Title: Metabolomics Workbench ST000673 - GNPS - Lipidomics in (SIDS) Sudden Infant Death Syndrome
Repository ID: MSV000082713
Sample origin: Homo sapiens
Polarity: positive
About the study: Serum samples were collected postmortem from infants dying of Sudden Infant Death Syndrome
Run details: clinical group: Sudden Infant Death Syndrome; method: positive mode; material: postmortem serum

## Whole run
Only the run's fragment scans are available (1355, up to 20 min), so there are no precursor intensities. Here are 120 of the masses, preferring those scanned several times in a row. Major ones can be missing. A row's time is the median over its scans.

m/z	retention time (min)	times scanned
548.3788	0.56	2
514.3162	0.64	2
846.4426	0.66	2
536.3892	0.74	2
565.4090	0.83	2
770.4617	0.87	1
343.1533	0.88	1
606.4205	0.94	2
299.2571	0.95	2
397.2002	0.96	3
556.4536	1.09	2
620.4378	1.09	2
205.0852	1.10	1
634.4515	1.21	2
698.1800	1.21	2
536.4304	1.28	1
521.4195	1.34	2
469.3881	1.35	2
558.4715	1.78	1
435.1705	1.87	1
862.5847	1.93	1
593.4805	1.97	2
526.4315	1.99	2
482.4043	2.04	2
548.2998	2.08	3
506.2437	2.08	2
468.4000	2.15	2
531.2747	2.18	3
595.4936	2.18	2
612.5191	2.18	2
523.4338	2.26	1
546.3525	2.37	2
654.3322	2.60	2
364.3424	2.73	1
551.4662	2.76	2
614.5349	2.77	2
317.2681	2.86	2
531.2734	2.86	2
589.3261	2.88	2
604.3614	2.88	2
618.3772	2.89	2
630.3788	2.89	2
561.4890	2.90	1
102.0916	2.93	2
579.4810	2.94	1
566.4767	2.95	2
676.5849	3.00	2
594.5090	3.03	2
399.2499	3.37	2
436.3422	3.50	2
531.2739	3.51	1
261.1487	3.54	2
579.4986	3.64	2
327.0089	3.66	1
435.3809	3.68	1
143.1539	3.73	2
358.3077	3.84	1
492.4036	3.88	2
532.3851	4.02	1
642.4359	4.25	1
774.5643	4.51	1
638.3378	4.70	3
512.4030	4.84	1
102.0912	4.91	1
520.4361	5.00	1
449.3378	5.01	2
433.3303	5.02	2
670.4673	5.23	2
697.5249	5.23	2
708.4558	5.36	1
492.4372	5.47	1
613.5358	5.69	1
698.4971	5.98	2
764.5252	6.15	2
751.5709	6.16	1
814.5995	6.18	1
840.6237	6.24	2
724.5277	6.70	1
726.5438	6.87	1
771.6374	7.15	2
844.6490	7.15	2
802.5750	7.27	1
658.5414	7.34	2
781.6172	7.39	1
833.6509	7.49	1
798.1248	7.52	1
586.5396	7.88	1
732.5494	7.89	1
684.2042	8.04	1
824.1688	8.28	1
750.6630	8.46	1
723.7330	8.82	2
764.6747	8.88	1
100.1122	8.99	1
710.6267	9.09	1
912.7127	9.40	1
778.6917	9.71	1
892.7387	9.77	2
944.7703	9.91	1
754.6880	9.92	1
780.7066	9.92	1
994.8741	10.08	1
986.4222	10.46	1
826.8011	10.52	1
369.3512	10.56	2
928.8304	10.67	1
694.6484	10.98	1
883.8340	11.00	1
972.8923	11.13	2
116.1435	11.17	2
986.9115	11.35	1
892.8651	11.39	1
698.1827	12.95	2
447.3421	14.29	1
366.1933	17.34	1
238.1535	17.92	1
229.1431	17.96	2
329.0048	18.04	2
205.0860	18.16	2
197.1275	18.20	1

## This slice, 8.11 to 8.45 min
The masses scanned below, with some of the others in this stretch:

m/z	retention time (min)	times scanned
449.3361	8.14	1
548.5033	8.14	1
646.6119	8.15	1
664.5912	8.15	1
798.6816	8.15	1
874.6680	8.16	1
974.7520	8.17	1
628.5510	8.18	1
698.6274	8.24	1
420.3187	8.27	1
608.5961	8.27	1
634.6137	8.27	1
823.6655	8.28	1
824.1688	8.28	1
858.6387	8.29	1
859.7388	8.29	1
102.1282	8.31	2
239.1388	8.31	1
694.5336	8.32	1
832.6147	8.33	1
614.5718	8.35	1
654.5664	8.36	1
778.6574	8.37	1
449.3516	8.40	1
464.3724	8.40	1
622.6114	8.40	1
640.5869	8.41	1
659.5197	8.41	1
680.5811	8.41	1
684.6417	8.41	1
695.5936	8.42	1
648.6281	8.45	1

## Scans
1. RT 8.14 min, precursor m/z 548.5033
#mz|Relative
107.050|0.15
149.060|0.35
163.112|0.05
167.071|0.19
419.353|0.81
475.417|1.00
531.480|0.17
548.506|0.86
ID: Likely Irganox 1076, CCCCCCCCCCCCCCCCCCOC(=O)CCc1cc(C(C)(C)C)c(O)c(C(C)(C)C)c1 or a close isomer (C35H62O3, [M+NH4]+). Likely class: Fatty Acyls.
Chance of each structure for C35H62O3 [M+NH4]+: 39% Irganox 1076, CCCCCCCCCCCCCCCCCCOC(=O)CCc1cc(C(C)(C)C)c(O)c(C(C)(C)C)c1 | 3% octadecyl 3-(2,3-ditert-butyl-4-hydroxyphenyl)propanoate, CCCCCCCCCCCCCCCCCCOC(=O)CCc1ccc(O)c(C(C)(C)C)c1C(C)(C)C | 58% not listed
Fragment ions: m/z 107.050 C7H7O+ | m/z 149.060 C9H9O2+ | m/z 163.112 C11H15O+ | m/z 167.071 C9H11O3+ | m/z 419.353 C27H47O3+ | m/z 475.417 C31H55O3+ | m/z 531.480 C35H63O3+ | m/z 548.506 C35H66NO3+ (precursor)

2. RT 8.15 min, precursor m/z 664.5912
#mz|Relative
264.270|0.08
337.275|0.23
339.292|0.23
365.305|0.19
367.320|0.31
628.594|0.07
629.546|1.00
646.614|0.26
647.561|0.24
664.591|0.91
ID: Composition C41H78NO5+; not identified further.

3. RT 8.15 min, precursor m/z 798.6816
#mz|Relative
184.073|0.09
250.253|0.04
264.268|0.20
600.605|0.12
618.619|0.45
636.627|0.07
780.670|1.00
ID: C47H92NO8+; most likely C47H91NO8 as [M+H]+. No structure assigned.
Fragment ions: m/z 250.253 C17H32N+ | m/z 264.268 C18H34N+ | m/z 618.619 C41H80NO2+ | m/z 636.627 C41H82NO3+ | m/z 780.670 C47H90NO7+

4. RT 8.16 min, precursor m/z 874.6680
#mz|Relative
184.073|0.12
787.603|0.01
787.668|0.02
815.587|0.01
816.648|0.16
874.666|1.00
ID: [M+H]+ of PC O-44:7, C52H92NO7P (rule-based lipid annotation).
Fragment ions: m/z 184.073 C5H15NO4P+ | m/z 787.603 C48H84O6P+ | m/z 874.666 C52H93NO7P+ (precursor)

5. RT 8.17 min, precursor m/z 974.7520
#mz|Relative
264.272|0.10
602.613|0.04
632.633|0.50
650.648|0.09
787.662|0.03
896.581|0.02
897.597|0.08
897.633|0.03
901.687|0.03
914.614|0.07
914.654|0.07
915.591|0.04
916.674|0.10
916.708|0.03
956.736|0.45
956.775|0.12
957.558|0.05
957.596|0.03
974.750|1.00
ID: C54H104NO13+; most likely C54H103NO13 as [M+H]+. No structure assigned. Likely class: Sphingolipids.
Chance of each structure for C54H103NO13 [M+H]+: 7% CCCCCCCCCCCCCC=CC(O)C(COC1OC(CO)C(O)C(O)C1OC1OC(CO)C(O)C(O)C1O)NC(=O)CCCCCCCCCCCCCCCCCCCCCCC | 4% CCCCCCCCCCCCCC=CC(O)C(COC1C(O)OC(COC2OC(CO)C(O)C(O)C2O)C(O)C1O)NC(=O)CCCCCCCCCCCCCCCCCCCCCCC | 89% not listed
Fragment ions: m/z 632.633 C42H82NO2+ | m/z 650.648 C42H84NO3+ | m/z 916.674 C50H94NO13+ | m/z 916.708 C51H98NO12+ | m/z 956.736 C54H102NO12+ | m/z 974.750 C54H104NO13+ (precursor)

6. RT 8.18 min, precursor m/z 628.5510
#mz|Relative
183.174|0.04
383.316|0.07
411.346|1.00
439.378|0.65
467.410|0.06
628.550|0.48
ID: Lipid: TG 34:0 (C37H70O6, [M+NH4]+).
Fragment ions: m/z 183.174 C12H23O+ | m/z 383.316 C23H43O4+ | m/z 411.346 C25H47O4+ | m/z 439.378 C27H51O4+ | m/z 467.410 C29H55O4+

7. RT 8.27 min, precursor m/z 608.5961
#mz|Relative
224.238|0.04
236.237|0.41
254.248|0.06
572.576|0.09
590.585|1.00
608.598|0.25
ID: A weak lead: Cer 39:1;O2, C39H77NO3, [M+H]+.
Fragment ions: m/z 224.238 C15H30N+ | m/z 236.237 C16H30N+ | m/z 254.248 C16H32NO+ | m/z 572.576 C39H74NO+ | m/z 590.585 C39H76NO2+ | m/z 608.598 C39H78NO3+ (precursor)

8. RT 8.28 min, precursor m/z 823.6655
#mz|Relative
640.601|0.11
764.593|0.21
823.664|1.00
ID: [M+Na]+ of SM 41:1;O2, C46H93N2O6P.
Fragment ions: m/z 764.593 C43H84NNaO6P+ | m/z 823.664 C46H93N2NaO6P+ (precursor)

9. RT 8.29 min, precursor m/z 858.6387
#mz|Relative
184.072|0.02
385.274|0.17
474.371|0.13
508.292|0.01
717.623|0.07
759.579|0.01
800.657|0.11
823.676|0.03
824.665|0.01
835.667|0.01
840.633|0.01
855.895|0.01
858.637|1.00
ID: Tentative composition C51H89NO7P+.
Fragment ions: m/z 474.371 C26H53NO4P+ | m/z 717.623 C49H81O3+ | m/z 840.633 C51H87NO6P+ | m/z 858.637 C51H89NO7P+ (precursor)

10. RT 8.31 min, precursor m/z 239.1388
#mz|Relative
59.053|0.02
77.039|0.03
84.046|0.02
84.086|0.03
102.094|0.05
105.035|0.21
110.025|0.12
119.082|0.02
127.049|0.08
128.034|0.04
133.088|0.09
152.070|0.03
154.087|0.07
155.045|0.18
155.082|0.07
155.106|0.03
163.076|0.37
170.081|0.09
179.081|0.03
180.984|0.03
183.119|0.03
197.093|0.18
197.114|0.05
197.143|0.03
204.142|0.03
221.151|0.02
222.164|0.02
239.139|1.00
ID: Mass differences fit C3H6 to 197.093. By mass alone: 155.045 C6H7N2O3+, 154.087 C8H12NO2+, 128.034 C5H6NO3+, 77.039 C6H5+. Ranked ion formulas (unconfirmed): C12H19N2O3+, score 0.48.

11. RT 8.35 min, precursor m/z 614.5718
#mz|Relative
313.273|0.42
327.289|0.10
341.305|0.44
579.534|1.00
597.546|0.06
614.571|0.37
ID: diacylglycerol; DG 16:0_18:0; C37H72O5; [M+NH4]+.
Fragment ions: m/z 313.273 C19H37O3+ | m/z 327.289 C20H39O3+ | m/z 341.305 C21H41O3+ | m/z 579.534 C37H71O4+ | m/z 597.546 C37H73O5+ | m/z 614.571 C37H76NO5+ (precursor)

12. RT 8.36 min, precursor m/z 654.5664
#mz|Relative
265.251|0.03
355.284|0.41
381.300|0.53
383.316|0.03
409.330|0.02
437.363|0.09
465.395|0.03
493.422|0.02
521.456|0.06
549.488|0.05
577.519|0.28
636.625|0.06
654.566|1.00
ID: [M+NH4]+ of TG 36:1, C39H72O6 (rule-based lipid annotation). Sum composition; the individual chains are not resolved.
Fragment ions: m/z 265.251 C18H33O+ | m/z 355.284 C21H39O4+ | m/z 381.300 C23H41O4+ | m/z 383.316 C23H43O4+ | m/z 409.330 C25H45O4+ | m/z 437.363 C27H49O4+ | m/z 465.395 C29H53O4+ | m/z 521.456 C33H61O4+ | m/z 549.488 C35H65O4+ | m/z 577.519 C37H69O4+ | m/z 654.566 C39H76NO6+ (precursor)

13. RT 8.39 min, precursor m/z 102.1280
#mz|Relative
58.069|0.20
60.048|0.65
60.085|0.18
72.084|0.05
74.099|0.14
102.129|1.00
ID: Tentative composition C6H16N+. Some main peaks are unassigned, so the spectrum may be mixed.

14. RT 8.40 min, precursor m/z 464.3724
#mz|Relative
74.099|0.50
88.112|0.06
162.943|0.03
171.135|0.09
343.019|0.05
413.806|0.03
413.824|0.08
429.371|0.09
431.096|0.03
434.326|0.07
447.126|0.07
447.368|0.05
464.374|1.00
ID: Tentative composition C28H50NO4+. A better scan would help confirm this.

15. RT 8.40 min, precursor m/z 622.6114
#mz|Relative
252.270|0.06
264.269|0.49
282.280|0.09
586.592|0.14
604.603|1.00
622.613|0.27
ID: Cer 18:1;O2/22:0, C40H79NO3, [M+H]+; ceramide by its class-specific fragments.
Fragment ions: m/z 252.270 C17H34N+ | m/z 264.269 C18H34N+ | m/z 282.280 C18H36NO+ | m/z 586.592 C40H76NO+ | m/z 604.603 C40H78NO2+ | m/z 622.613 C40H80NO3+ (precursor)

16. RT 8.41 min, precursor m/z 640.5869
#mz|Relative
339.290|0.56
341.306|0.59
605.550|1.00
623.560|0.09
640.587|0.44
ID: Fragments are those of a diacylglycerol. Mass fits DG 18:0_18:1, C39H74O5, as [M+NH4]+. Double-bond positions are not determined.
Fragment ions: m/z 339.290 C21H39O3+ | m/z 341.306 C21H41O3+ | m/z 605.550 C39H73O4+ | m/z 623.560 C39H75O5+ | m/z 640.587 C39H78NO5+ (precursor)

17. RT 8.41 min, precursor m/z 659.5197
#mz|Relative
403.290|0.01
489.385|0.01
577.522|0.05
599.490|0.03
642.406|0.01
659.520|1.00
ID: Comes out with scan 12, and together they fit one molecule, C39H72O6, as [M+NH4]+ there and [M+Na]+ here. That would make the ion C39H72NaO6+.

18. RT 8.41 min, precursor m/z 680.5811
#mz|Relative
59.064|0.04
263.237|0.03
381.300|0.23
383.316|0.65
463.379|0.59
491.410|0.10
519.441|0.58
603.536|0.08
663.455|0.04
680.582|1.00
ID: Lipid: TG 38:2 (C41H74O6, [M+NH4]+). Only the total of carbons and double bonds is known.
Fragment ions: m/z 263.237 C18H31O+ | m/z 381.300 C23H41O4+ | m/z 383.316 C23H43O4+ | m/z 463.379 C29H51O4+ | m/z 491.410 C31H55O4+ | m/z 519.441 C33H59O4+ | m/z 603.536 C39H71O4+ | m/z 680.582 C41H78NO6+ (precursor)

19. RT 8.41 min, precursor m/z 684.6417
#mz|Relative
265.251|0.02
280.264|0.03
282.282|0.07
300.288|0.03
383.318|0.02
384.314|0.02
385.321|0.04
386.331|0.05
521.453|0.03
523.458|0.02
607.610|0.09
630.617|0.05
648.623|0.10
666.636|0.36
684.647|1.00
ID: Mass differences fit 2 H2O to 648.623. Ranked ion formulas (unconfirmed): C42H87NO3P+, score 0.16.

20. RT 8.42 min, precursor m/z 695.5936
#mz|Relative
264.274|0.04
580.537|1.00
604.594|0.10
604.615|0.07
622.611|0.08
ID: Composition C41H79N2O6+; not identified further. Another ion of the same compound would help confirm this.
Fragment ions: m/z 580.537 C39H68N2O+•

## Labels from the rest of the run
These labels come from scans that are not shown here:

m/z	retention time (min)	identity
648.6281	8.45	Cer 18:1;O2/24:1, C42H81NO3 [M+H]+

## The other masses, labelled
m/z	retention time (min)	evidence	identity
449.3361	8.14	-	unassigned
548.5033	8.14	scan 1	likely Irganox 1076 or an isomer, C35H62O3 [M+NH4]+, usually a lab contaminant
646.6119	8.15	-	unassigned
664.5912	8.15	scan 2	probably C41H78NO5+
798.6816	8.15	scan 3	probably C47H91NO8 [M+H]+
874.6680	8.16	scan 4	PC O-44:7, C52H92NO7P [M+H]+
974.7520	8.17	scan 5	probably C54H103NO13 [M+H]+
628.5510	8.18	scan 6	TG 34:0, C37H70O6 [M+NH4]+
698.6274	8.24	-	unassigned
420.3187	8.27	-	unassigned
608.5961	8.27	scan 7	tentatively Cer 39:1;O2, C39H77NO3 [M+H]+
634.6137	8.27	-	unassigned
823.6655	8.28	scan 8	SM 41:1;O2, C46H93N2O6P [M+Na]+
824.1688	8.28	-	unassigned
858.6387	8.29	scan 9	tentatively C51H89NO7P+
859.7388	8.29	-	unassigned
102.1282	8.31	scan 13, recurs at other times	tentatively C6H16N+ (the spectrum may be mixed) (perhaps background, or a peak's tail)
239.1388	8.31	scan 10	unassigned
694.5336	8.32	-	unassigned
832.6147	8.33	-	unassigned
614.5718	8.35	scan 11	DG 16:0_18:0, C37H72O5 [M+NH4]+
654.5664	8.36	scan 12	TG 36:1, C39H72O6 [M+NH4]+
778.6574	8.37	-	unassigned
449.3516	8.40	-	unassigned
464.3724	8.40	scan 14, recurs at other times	tentatively C28H50NO4+ (perhaps background, or a peak's tail)
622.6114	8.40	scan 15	Cer 18:1;O2/22:0, C40H79NO3 [M+H]+
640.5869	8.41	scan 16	DG 18:0_18:1, C39H74O5 [M+NH4]+
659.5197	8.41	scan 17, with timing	probably [M+Na]+ of the molecule that gives 654.5664 (TG 36:1)
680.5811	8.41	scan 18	TG 38:2, C41H74O6 [M+NH4]+
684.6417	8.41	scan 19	unassigned
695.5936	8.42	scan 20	probably C41H79N2O6+

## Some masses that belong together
- At 8.36 min, 2 masses probably come from one molecule, TG 36:1 (C39H72O6): 654.5664 [M+NH4]+ and 659.5197 [M+Na]+.